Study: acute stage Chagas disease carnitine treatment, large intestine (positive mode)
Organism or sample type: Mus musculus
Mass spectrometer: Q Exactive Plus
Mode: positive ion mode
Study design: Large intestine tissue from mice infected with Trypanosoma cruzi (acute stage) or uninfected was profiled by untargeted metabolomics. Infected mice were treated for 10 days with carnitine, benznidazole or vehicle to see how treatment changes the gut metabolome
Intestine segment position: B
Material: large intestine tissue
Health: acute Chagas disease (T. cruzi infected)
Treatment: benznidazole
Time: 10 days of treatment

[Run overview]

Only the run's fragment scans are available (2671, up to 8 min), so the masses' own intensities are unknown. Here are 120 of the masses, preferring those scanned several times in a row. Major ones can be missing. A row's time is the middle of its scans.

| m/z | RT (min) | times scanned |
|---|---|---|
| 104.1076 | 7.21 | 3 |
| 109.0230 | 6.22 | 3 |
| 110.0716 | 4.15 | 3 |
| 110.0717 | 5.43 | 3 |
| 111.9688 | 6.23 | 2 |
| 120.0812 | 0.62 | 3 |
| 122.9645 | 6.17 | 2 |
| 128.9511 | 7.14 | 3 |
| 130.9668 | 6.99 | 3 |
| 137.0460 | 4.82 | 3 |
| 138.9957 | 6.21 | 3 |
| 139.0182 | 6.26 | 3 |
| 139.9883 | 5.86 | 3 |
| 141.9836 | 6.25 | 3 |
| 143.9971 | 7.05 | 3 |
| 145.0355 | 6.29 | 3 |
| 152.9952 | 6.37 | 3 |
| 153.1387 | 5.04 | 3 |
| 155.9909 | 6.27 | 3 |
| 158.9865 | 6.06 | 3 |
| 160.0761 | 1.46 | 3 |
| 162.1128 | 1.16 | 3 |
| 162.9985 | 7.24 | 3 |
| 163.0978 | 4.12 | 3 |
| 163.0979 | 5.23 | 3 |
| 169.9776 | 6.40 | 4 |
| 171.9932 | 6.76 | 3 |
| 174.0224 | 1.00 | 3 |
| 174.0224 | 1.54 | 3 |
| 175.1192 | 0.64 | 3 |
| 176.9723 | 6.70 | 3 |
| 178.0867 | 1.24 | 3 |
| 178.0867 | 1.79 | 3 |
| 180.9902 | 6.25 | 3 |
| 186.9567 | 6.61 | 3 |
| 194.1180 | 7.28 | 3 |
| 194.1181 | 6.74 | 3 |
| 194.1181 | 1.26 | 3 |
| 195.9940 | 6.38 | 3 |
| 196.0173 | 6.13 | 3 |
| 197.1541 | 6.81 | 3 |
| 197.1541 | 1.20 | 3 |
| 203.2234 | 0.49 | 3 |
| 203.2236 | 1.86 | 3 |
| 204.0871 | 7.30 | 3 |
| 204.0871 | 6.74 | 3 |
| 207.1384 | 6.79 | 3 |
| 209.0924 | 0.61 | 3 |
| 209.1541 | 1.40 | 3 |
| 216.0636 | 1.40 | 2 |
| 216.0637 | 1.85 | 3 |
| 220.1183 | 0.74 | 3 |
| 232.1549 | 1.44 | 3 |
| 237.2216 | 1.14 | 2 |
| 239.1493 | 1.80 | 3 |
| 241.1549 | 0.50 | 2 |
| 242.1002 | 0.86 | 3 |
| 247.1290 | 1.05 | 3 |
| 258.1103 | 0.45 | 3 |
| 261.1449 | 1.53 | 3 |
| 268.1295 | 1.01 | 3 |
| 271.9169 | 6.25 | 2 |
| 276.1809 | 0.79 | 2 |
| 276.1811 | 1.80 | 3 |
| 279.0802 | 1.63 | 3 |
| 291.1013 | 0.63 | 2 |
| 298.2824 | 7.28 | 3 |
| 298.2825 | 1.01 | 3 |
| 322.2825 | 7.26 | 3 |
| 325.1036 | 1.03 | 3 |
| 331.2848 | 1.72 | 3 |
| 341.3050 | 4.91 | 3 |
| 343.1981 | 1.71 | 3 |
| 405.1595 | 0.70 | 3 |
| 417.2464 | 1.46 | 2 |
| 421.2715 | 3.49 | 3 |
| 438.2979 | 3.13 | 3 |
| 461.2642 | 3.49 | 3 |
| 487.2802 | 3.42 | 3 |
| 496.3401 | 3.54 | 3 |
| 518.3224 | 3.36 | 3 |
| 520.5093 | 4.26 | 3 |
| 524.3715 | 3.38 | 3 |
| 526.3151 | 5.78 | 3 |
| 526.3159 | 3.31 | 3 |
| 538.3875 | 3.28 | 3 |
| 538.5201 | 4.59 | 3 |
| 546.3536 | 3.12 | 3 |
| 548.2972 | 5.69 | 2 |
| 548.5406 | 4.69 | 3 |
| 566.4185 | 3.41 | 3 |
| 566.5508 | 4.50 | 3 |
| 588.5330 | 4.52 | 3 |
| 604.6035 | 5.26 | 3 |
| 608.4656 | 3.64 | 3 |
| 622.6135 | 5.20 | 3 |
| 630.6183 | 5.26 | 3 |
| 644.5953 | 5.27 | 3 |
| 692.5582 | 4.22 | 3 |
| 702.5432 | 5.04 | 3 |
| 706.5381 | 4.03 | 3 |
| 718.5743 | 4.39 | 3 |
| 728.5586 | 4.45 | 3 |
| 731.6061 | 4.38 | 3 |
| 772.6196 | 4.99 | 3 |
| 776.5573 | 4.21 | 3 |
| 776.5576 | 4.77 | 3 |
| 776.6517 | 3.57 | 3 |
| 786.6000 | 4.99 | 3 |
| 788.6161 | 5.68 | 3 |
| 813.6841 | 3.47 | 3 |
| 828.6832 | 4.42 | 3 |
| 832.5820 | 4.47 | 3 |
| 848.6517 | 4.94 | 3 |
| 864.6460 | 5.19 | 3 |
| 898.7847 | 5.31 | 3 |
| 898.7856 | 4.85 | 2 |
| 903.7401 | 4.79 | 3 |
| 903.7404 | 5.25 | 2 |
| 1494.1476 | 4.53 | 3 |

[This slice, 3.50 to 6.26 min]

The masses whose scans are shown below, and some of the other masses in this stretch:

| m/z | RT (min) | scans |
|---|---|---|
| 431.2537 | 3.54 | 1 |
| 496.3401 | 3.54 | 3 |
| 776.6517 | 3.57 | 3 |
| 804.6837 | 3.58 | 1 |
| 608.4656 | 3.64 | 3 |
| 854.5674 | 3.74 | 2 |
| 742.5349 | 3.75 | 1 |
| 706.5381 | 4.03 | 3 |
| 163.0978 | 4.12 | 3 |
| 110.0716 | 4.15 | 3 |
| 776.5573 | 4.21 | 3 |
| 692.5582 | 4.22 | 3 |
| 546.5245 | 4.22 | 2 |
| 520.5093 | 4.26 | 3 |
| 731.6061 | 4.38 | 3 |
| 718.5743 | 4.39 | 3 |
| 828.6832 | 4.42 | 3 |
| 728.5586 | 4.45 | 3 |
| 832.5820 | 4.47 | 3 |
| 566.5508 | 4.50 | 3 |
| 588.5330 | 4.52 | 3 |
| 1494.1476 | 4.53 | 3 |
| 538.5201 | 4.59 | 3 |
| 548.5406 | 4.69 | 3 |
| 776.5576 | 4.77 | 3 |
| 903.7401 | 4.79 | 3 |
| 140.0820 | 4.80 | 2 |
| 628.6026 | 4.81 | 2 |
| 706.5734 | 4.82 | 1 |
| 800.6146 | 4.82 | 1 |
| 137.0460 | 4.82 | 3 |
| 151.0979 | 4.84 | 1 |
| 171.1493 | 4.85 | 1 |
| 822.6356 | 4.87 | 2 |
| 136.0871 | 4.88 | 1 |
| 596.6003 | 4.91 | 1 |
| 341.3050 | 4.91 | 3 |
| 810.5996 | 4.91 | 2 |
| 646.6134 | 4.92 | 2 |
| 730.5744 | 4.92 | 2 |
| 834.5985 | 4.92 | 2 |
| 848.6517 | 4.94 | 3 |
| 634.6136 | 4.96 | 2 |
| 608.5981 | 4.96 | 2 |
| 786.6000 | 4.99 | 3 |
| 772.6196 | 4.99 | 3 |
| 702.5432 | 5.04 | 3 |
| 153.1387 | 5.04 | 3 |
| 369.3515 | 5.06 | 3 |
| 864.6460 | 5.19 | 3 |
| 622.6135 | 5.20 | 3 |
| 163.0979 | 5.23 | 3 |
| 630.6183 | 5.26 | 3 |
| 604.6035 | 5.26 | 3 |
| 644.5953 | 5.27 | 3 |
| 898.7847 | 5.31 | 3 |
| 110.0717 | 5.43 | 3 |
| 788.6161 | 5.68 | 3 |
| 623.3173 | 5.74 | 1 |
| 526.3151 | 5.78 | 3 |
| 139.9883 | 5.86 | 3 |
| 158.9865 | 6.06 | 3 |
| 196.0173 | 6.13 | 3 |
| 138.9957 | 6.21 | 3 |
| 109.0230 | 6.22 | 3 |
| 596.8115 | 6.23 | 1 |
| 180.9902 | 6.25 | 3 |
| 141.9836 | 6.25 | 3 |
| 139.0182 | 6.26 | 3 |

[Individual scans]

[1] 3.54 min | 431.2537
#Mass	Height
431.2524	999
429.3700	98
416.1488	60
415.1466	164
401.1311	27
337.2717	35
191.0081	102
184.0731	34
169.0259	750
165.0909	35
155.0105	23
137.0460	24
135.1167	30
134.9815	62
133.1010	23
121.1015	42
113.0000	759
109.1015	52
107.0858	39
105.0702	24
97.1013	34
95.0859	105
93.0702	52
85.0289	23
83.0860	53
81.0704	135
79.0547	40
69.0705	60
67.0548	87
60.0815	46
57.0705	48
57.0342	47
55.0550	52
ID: Best ion formula, uncertain: C20H41NaO6P+. A better scan would help confirm this.
Peak assignments:
  431.2524: C20H41NaO6P+ precursor
  337.2717: C19H38NaO3+ (CH3O3P lost)
  191.0081: C4H9NaO5P+
  165.0909: C10H13O2+
  134.9815: CH5NaO4P+
  121.1015: C9H13+
  109.1015: C8H13+
  107.0858: C8H11+
  97.1013: C7H13+
  95.0859: C7H11+
  93.0702: C7H9+
  83.0860: C6H11+
  81.0704: C6H9+
  79.0547: C6H7+
  69.0705: C5H9+
  67.0548: C5H7+
  57.0705: C4H9+
  57.0342: C3H5O+
  55.0550: C4H7+
Candidates for C20H41O6P [M+Na]+, with the chance of each:
  CCCCCCCCCCCCCCCC1OCC(COP(=O)(O)OC)O1 (in silico), p=0.12
  other, p=0.88

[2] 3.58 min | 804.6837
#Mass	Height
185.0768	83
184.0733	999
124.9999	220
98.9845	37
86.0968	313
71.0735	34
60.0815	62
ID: ether phosphatidylcholine; PC O-38:0; C46H94NO7P; [M+H]+. Only the total of carbons and double bonds is known.
Peak assignments:
  184.0733: C5H15NO4P+
  124.9999: C2H6O4P+
  86.0968: C5H12N+
  60.0815: C3H10N+

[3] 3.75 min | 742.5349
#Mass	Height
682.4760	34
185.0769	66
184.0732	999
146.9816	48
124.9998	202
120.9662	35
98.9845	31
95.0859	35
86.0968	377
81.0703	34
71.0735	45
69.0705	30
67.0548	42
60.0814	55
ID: [M+H]+ of PE 36:3, C41H76NO8P.
Peak assignments:
  184.0732: C5H15NO4P+
  124.9998: C2H6O4P+
  86.0968: C5H12N+
  67.0548: C5H7+
  60.0814: C3H10N+

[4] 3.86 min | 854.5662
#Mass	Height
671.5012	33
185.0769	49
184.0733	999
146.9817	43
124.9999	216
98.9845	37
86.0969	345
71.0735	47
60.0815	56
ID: The ion is C48H82NNaO8P+. Class: Glycerophospholipids. This ion alone may not settle the call.
Peak assignments:
  146.9817: C2H5NaO4P+
  86.0969: C5H12N+
  60.0815: C3H10N+

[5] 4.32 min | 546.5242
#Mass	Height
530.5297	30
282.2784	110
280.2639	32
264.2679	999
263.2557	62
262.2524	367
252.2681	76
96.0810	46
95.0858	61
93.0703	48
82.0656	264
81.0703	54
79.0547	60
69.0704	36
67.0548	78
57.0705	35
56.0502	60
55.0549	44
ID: Fragments are those of a ceramide. Mass fits Cer 36:2;O2, C36H69NO3, as [M+H-H2O]+.
Peak assignments:
  262.2524: C18H32N+
  252.2681: C17H34N+
  96.0810: C6H10N+
  95.0858: C7H11+
  93.0703: C7H9+
  82.0656: C5H8N+
  81.0703: C6H9+
  79.0547: C6H7+
  67.0548: C5H7+
  56.0502: C3H6N+
  55.0549: C4H7+

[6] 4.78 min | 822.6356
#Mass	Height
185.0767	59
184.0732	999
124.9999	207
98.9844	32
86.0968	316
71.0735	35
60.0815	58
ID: Lipid: PC O-40:5 (C48H88NO7P, [M+H]+). Only the total of carbons and double bonds is known.
Peak assignments:
  184.0732: C5H15NO4P+
  124.9999: C2H6O4P+
  86.0968: C5H12N+
  60.0815: C3H10N+

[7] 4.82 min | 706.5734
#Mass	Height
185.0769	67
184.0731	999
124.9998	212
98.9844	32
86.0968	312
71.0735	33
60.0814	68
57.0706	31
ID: Lipid: PC O-31:0 (C39H80NO7P, [M+H]+).
Peak assignments:
  184.0731: C5H15NO4P+
  124.9998: C2H6O4P+
  86.0968: C5H12N+
  60.0814: C3H10N+

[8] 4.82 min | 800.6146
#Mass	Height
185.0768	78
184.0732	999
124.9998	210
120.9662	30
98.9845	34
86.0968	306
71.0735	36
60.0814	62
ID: The ion is C45H87NO8P+. Class: Glycerophospholipids.
Peak assignments:
  184.0732: C5H15NO4P+
  124.9998: C2H6O4P+
  86.0968: C5H12N+
  60.0814: C3H10N+

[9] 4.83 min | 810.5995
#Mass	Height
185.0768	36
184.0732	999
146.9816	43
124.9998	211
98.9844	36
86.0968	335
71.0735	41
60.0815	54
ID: Ion C46H85NO8P+, likely [M+H]+ of C46H84NO8P; structure open. Class: Glycerophospholipids.
Peak assignments:
  184.0732: C5H15NO4P+
  124.9998: C2H6O4P+
  86.0968: C5H12N+
  60.0815: C3H10N+

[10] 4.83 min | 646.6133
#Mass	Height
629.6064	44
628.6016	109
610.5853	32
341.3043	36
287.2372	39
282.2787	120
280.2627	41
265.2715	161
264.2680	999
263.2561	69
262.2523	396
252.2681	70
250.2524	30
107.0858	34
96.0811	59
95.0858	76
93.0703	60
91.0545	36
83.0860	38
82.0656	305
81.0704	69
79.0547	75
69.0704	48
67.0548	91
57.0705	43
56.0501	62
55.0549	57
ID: Cer 42:3;O2, C42H79NO3, [M+H]+; ceramide by its class-specific fragments. Sum composition; the individual chains are not resolved.
Peak assignments:
  628.6016: C42H78NO2+ (H2O lost)
  282.2787: C18H36NO+
  264.2680: C18H34N+
  262.2523: C18H32N+
  252.2681: C17H34N+
  96.0811: C6H10N+
  95.0858: C7H11+
  93.0703: C7H9+
  82.0656: C5H8N+
  81.0704: C6H9+
  79.0547: C6H7+
  69.0704: C5H9+
  67.0548: C5H7+
  57.0705: C4H9+
  56.0501: C3H6N+
  55.0549: C4H7+

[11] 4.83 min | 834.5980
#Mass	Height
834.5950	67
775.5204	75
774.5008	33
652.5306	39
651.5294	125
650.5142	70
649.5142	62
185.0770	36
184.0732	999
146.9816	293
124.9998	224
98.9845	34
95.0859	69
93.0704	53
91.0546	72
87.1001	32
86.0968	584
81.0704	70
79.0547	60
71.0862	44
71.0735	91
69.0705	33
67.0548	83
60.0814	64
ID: [M+H]+ of PC 40:6, C48H84NO8P.
Peak assignments:
  834.5950: C48H85NO8P+ precursor
  184.0732: C5H15NO4P+
  124.9998: C2H6O4P+
  95.0859: C7H11+
  93.0704: C7H9+
  91.0546: C7H7+
  86.0968: C5H12N+
  81.0704: C6H9+
  79.0547: C6H7+
  71.0862: C5H11+
  67.0548: C5H7+
  60.0814: C3H10N+

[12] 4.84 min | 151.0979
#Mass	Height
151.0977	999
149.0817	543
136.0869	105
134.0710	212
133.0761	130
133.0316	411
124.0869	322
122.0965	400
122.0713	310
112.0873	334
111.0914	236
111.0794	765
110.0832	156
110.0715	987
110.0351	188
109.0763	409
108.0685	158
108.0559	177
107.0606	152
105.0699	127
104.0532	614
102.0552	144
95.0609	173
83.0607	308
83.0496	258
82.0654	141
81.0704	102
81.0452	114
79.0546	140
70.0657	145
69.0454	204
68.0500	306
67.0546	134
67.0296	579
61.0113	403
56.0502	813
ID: The ion is C7H11N4+.
Peak assignments:
  151.0977: C7H11N4+ precursor
  134.0710: C7H8N3+ (NH3 lost)
  124.0869: C6H10N3+ (HCN lost)
  122.0713: C6H8N3+ (CH3N lost)
  112.0873: C5H10N3+ (C2HN lost)
  111.0914: C6H11N2+ (CN2 lost)
  110.0715: C5H8N3+ (C2H3N lost)
  109.0763: C6H9N2+ (CH2N2 lost)
  108.0685: C6H8N2+•
  108.0559: C5H6N3+ (C2H5N lost)
  107.0606: C6H7N2+ (CH4N2 lost)
  95.0609: C5H7N2+ (C2H4N2 lost)
  83.0607: C4H7N2+ (C3H4N2 lost)
  82.0654: C5H8N+ (C2H3N3 lost)
  81.0452: C4H5N2+ (C3H6N2 lost)
  70.0657: C4H8N+ (C3H3N3 lost)
  69.0454: C3H5N2+ (C4H6N2 lost)
  68.0500: C4H6N+ (C3H5N3 lost)
  67.0546: C5H7+ (C2H4N4 lost)
  67.0296: C3H3N2+ (C4H8N2 lost)
  56.0502: C3H6N+ (C4H5N3 lost)

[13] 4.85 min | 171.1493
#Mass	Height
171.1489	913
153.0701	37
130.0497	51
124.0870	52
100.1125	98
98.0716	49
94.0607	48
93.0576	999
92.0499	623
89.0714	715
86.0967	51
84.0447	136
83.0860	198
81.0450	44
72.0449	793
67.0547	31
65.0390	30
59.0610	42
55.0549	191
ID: Ion C9H19N2O+, likely [M+H]+ of C9H18N2O; structure open.
Peak assignments:
  171.1489: C9H19N2O+ precursor
  100.1125: C6H14N+ (C3H5NO lost)
  93.0576: C6H7N+•
  92.0499: C6H6N+
  89.0714: C3H9N2O+ (C6H10 lost)
  86.0967: C5H12N+ (C4H7NO lost)
  84.0447: C4H6NO+ (C5H13N lost)
  83.0860: C6H11+ (C3H8N2O lost)
  81.0450: C4H5N2+
  72.0449: C3H6NO+ (C6H13N lost)
  59.0610: C2H7N2+ (C7H12O lost)
  55.0549: C4H7+ (C5H12N2O lost)
Candidates for C9H18N2O [M+H]+, with the chance of each:
  3-Cyclohexyl-1,1-dimethylurea, CN(C)C(=O)NC1CCCCC1, p=0.32
  other, p=0.68

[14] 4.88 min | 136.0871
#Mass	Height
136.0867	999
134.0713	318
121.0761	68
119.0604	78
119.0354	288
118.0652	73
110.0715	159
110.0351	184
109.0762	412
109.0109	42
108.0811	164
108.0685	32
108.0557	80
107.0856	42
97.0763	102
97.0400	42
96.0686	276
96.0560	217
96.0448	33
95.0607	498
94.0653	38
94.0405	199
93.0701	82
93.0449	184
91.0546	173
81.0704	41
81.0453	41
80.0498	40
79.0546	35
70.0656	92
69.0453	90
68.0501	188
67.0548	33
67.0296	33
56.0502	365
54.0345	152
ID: The ion is C7H10N3+.
Peak assignments:
  136.0867: C7H10N3+ precursor
  119.0604: C7H7N2+ (NH3 lost)
  110.0715: C5H8N3+ (C2H2 lost)
  109.0762: C6H9N2+ (HCN lost)
  108.0557: C5H6N3+ (C2H4 lost)
  97.0763: C5H9N2+ (C2HN lost)
  96.0560: C4H6N3+ (C3H4 lost)
  95.0607: C5H7N2+ (C2H3N lost)
  94.0653: C6H8N+ (CH2N2 lost)
  94.0405: C4H4N3+ (C3H6 lost)
  93.0449: C5H5N2+ (C2H5N lost)
  81.0704: C6H9+ (CHN3 lost)
  81.0453: C4H5N2+ (C3H5N lost)
  80.0498: C5H6N+ (C2H4N2 lost)
  79.0546: C6H7+ (CH3N3 lost)
  70.0656: C4H8N+ (C3H2N2 lost)
  69.0453: C3H5N2+ (C4H5N lost)
  68.0501: C4H6N+ (C3H4N2 lost)
  67.0548: C5H7+ (C2H3N3 lost)
  67.0296: C3H3N2+ (C4H7N lost)
  56.0502: C3H6N+ (C4H4N2 lost)
  54.0345: C3H4N+ (C4H6N2 lost)

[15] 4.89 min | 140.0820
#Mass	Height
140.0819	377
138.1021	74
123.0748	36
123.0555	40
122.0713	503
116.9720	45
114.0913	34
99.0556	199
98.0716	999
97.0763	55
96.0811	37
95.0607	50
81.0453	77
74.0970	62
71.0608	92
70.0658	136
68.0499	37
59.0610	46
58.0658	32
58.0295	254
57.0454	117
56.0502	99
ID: Ion C6H10N3O+, likely [M+H]+ of C6H9N3O; structure open.
Peak assignments:
  140.0819: C6H10N3O+ precursor
  122.0713: C6H8N3+ (H2O lost)
  99.0556: C4H7N2O+ (C2H3N lost)
  98.0716: C4H8N3+ (C2H2O lost)
  97.0763: C5H9N2+ (HNCO lost)
  95.0607: C5H7N2+ (CH3NO lost)
  81.0453: C4H5N2+ (C2H5NO lost)
  71.0608: C3H7N2+ (C3H3NO lost)
  70.0658: C4H8N+ (C2H2N2O lost)
  59.0610: C2H7N2+ (C4H3NO lost)
  58.0295: C2H4NO+ (C4H6N2 lost)
  57.0454: C2H5N2+ (C4H5NO lost)
  56.0502: C3H6N+ (C3H4N2O lost)

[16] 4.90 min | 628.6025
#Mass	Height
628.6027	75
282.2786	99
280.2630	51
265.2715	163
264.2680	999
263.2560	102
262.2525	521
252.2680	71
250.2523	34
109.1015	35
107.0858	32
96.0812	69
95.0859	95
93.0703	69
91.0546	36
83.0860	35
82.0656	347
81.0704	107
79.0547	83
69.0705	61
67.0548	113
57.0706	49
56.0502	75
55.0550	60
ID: Lipid: Cer 42:3;O2 (C42H79NO3, [M+H-H2O]+). Sum composition; the individual chains are not resolved.
Peak assignments:
  628.6027: C42H78NO2+ precursor
  282.2786: C18H36NO+
  280.2630: C18H34NO+
  264.2680: C18H34N+
  262.2525: C18H32N+
  252.2680: C17H34N+
  96.0812: C6H10N+
  95.0859: C7H11+
  93.0703: C7H9+
  82.0656: C5H8N+
  81.0704: C6H9+
  79.0547: C6H7+
  69.0705: C5H9+
  67.0548: C5H7+
  57.0706: C4H9+
  56.0502: C3H6N+
  55.0550: C4H7+

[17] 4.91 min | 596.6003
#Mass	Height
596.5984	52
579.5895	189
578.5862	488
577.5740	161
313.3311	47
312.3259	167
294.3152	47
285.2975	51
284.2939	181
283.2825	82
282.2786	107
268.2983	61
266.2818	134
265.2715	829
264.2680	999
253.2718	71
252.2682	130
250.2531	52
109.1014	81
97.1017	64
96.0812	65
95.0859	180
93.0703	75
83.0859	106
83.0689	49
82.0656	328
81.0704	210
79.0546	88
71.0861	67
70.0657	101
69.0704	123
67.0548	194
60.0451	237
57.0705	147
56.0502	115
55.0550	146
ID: Small ions: 109.1014 C8H13+, 97.1017 C7H13+, 96.0812 C6H10N+, 95.0859 C7H11+, 93.0703 C7H9+, 83.0859 C6H11+, 82.0656 C5H8N+, 81.0704 C6H9+, 79.0546 C6H7+, 71.0861 C5H11+, 70.0657 C4H8N+, 69.0704 C5H9+, 67.0548 C5H7+, 60.0451 C2H6NO+, 57.0705 C4H9+, 56.0502 C3H6N+, 55.0550 C4H7+. No formula scored well. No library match.

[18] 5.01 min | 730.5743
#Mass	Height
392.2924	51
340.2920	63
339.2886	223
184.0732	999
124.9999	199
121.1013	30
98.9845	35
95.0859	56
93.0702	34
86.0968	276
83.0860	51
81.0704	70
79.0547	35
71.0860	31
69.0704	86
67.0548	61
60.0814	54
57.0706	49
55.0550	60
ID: The ion is C41H81NO7P+. Class: Glycerophospholipids.
Peak assignments:
  392.2924: C20H43NO4P+
  339.2886: C21H39O3+
  184.0732: C5H15NO4P+
  124.9999: C2H6O4P+
  95.0859: C7H11+
  86.0968: C5H12N+
  83.0860: C6H11+
  81.0704: C6H9+
  69.0704: C5H9+
  67.0548: C5H7+
  60.0814: C3H10N+
  57.0706: C4H9+
  55.0550: C4H7+

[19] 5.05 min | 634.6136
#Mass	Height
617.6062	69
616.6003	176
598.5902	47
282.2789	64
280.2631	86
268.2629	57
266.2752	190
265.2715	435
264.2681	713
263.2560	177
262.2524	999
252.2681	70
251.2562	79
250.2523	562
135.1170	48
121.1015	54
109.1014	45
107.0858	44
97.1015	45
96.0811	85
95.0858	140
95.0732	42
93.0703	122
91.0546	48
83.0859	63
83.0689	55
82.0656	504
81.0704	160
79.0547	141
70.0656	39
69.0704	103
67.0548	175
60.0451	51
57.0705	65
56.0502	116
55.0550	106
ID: Lipid: Cer 41:2;O2 (C41H79NO3, [M+H]+).
Peak assignments:
  282.2789: C18H36NO+
  280.2631: C18H34NO+
  268.2629: C17H34NO+
  264.2681: C18H34N+
  262.2524: C18H32N+
  252.2681: C17H34N+
  135.1170: C10H15+
  121.1015: C9H13+
  109.1014: C8H13+
  107.0858: C8H11+
  97.1015: C7H13+
  96.0811: C6H10N+
  95.0858: C7H11+
  93.0703: C7H9+
  91.0546: C7H7+
  83.0859: C6H11+
  82.0656: C5H8N+
  81.0704: C6H9+
  79.0547: C6H7+
  69.0704: C5H9+
  67.0548: C5H7+
  60.0451: C2H6NO+
  57.0705: C4H9+
  56.0502: C3H6N+
  55.0550: C4H7+

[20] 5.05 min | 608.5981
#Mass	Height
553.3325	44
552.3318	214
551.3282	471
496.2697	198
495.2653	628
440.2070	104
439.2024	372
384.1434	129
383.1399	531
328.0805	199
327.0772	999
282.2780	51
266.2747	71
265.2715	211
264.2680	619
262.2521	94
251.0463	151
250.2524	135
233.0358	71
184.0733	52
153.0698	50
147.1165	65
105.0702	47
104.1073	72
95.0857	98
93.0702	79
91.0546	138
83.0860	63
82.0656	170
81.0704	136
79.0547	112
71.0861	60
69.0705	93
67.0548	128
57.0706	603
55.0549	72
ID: ceramide; Cer 18:1;O2/21:0; C39H77NO3; [M+H]+.
Peak assignments:
  264.2680: C18H34N+
  250.2524: C17H32N+
  147.1165: C11H15+
  105.0702: C8H9+
  95.0857: C7H11+
  93.0702: C7H9+
  91.0546: C7H7+
  83.0860: C6H11+
  82.0656: C5H8N+
  81.0704: C6H9+
  79.0547: C6H7+
  71.0861: C5H11+
  69.0705: C5H9+
  67.0548: C5H7+
  57.0706: C4H9+
  55.0549: C4H7+

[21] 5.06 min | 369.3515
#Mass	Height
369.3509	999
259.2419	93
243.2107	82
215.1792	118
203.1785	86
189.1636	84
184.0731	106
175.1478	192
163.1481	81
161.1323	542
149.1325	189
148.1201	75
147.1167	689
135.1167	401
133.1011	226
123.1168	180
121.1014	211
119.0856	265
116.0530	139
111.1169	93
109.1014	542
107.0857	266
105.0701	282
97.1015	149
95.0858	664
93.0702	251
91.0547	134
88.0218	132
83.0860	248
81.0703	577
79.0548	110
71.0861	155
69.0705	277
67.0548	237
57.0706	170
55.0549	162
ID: The ion is C27H45+. Class: Steroids and steroid derivatives.
Peak assignments:
  369.3509: C27H45+ precursor
  259.2419: C19H31+ (C8H14 lost)
  243.2107: C18H27+ (C9H18 lost)
  215.1792: C16H23+ (C11H22 lost)
  189.1636: C14H21+ (C13H24 lost)
  175.1478: C13H19+ (C14H26 lost)
  163.1481: C12H19+
  161.1323: C12H17+
  149.1325: C11H17+
  147.1167: C11H15+
  135.1167: C10H15+
  133.1011: C10H13+
  123.1168: C9H15+
  121.1014: C9H13+
  119.0856: C9H11+
  111.1169: C8H15+
  109.1014: C8H13+
  107.0857: C8H11+
  105.0701: C8H9+
  97.1015: C7H13+
  95.0858: C7H11+
  93.0702: C7H9+
  91.0547: C7H7+
  83.0860: C6H11+
  81.0703: C6H9+
  79.0548: C6H7+
  71.0861: C5H11+
  69.0705: C5H9+
  67.0548: C5H7+
  57.0706: C4H9+
  55.0549: C4H7+

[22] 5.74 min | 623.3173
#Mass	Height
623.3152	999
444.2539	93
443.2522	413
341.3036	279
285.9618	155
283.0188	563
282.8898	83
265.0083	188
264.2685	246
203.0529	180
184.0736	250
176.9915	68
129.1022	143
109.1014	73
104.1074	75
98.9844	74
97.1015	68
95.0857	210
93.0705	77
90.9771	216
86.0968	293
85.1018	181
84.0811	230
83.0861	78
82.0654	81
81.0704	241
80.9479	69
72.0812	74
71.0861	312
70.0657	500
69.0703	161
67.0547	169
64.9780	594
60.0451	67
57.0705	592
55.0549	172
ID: Small ions: 109.1014 C8H13+, 104.1074 C5H14NO+, 97.1015 C7H13+, 95.0857 C7H11+, 93.0705 C7H9+, 86.0968 C5H12N+, 85.1018 C6H13+, 84.0811 C5H10N+, 83.0861 C6H11+, 82.0654 C5H8N+, 81.0704 C6H9+, 72.0812 C4H10N+, 71.0861 C5H11+, 70.0657 C4H8N+, 69.0703 C5H9+, 67.0547 C5H7+, 60.0451 C2H6NO+, 57.0705 C4H9+, 55.0549 C4H7+. No formula scored well. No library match.

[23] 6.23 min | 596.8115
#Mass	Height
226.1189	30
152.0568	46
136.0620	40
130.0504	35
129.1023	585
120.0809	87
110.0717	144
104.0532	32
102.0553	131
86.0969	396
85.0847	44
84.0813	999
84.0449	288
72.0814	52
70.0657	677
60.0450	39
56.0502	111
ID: Small ions: 120.0809 C8H10N+, 110.0717 C5H8N3+, 102.0553 C4H8NO2+, 86.0969 C5H12N+, 84.0813 C5H10N+, 84.0449 C4H6NO+, 72.0814 C4H10N+, 70.0657 C4H8N+, 56.0502 C3H6N+. No formula scored well. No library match.

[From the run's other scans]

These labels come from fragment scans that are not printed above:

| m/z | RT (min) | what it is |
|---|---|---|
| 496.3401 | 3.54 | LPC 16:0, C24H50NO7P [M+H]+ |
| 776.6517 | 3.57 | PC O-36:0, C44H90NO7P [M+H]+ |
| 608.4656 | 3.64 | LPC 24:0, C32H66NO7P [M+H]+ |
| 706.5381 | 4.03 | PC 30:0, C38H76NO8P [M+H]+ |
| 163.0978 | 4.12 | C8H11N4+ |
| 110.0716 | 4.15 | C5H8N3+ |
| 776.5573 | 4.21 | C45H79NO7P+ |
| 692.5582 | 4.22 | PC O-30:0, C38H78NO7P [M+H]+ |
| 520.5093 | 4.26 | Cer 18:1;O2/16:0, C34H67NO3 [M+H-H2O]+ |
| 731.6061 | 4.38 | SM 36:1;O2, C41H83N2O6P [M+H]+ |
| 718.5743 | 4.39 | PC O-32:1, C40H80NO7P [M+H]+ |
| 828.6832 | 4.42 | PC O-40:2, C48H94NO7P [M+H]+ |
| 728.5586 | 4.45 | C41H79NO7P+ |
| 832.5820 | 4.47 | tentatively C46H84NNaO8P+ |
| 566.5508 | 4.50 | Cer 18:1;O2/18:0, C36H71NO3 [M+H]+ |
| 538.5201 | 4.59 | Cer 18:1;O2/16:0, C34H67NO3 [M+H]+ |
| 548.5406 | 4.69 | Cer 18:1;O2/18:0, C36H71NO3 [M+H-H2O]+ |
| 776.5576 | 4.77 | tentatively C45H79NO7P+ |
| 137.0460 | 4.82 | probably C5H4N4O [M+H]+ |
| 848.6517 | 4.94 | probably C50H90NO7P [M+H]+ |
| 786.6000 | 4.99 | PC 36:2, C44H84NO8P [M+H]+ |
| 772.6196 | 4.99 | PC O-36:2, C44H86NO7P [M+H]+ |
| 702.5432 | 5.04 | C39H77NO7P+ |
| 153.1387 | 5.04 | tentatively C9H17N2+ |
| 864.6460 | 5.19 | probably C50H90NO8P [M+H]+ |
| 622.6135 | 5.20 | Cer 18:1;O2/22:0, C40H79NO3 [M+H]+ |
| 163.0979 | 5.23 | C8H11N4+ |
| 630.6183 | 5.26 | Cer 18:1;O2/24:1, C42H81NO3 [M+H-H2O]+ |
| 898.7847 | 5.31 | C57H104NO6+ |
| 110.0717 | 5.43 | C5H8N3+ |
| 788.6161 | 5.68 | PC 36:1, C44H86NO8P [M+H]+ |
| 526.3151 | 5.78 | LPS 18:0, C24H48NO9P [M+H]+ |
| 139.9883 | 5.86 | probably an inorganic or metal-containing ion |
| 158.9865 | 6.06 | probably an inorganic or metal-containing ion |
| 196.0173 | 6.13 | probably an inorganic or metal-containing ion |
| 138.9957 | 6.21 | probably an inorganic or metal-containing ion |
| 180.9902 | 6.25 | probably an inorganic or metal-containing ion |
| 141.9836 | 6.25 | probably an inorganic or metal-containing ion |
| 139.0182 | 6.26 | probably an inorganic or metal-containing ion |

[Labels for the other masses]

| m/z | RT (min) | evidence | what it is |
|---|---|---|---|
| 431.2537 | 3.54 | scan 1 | tentatively C20H41NaO6P+ |
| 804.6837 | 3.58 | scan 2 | PC O-38:0, C46H94NO7P [M+H]+ |
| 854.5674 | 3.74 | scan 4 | probably C48H82NNaO8P+ |
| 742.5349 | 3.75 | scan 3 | PE 36:3, C41H76NO8P [M+H]+ |
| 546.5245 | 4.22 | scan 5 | Cer 36:2;O2, C36H69NO3 [M+H-H2O]+ |
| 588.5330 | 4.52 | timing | probably [M+Na]+ of the molecule that gives 566.5508 (Cer 18:1;O2/18:0) |
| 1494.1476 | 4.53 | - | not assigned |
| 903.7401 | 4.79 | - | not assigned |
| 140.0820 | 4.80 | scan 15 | probably C6H9N3O [M+H]+ |
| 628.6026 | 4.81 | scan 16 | Cer 42:3;O2, C42H79NO3 [M+H-H2O]+ |
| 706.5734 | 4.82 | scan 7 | PC O-31:0, C39H80NO7P [M+H]+ |
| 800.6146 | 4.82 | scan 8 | C45H87NO8P+ |
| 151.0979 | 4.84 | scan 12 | C7H11N4+ |
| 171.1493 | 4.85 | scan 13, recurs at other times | probably C9H18N2O [M+H]+ (perhaps background, or a peak's tail) |
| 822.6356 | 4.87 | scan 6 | PC O-40:5, C48H88NO7P [M+H]+ |
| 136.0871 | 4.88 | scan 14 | C7H10N3+ |
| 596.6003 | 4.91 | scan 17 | not assigned |
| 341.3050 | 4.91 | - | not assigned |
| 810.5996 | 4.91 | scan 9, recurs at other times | probably C46H84NO8P [M+H]+ (perhaps background, or a peak's tail) |
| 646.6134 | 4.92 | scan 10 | Cer 42:3;O2, C42H79NO3 [M+H]+ |
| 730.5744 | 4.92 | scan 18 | C41H81NO7P+ |
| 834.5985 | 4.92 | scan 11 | PC 40:6, C48H84NO8P [M+H]+ |
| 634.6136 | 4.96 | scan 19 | Cer 41:2;O2, C41H79NO3 [M+H]+ |
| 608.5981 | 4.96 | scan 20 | Cer 18:1;O2/21:0, C39H77NO3 [M+H]+ |
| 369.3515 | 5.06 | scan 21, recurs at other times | C27H45+ (perhaps background, or a peak's tail) |
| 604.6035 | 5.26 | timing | probably [M+H-H2O]+ of the molecule that gives 622.6135 (Cer 18:1;O2/22:0) |
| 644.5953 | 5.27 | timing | probably [M+Na]+ of the molecule that gives 622.6135 (Cer 18:1;O2/22:0) |
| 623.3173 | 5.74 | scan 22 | not assigned |
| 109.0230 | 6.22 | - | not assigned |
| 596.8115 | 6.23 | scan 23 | not assigned |

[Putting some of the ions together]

- At 4.50 min, 2 masses probably come from one molecule, Cer 18:1;O2/18:0 (C36H71NO3): 566.5508 [M+H]+ and 588.5330 [M+Na]+.
- At 5.20 min, 3 masses probably come from one molecule, Cer 18:1;O2/22:0 (C40H79NO3): 622.6135 [M+H]+, 644.5953 [M+Na]+ and 604.6035 [M+H-H2O]+.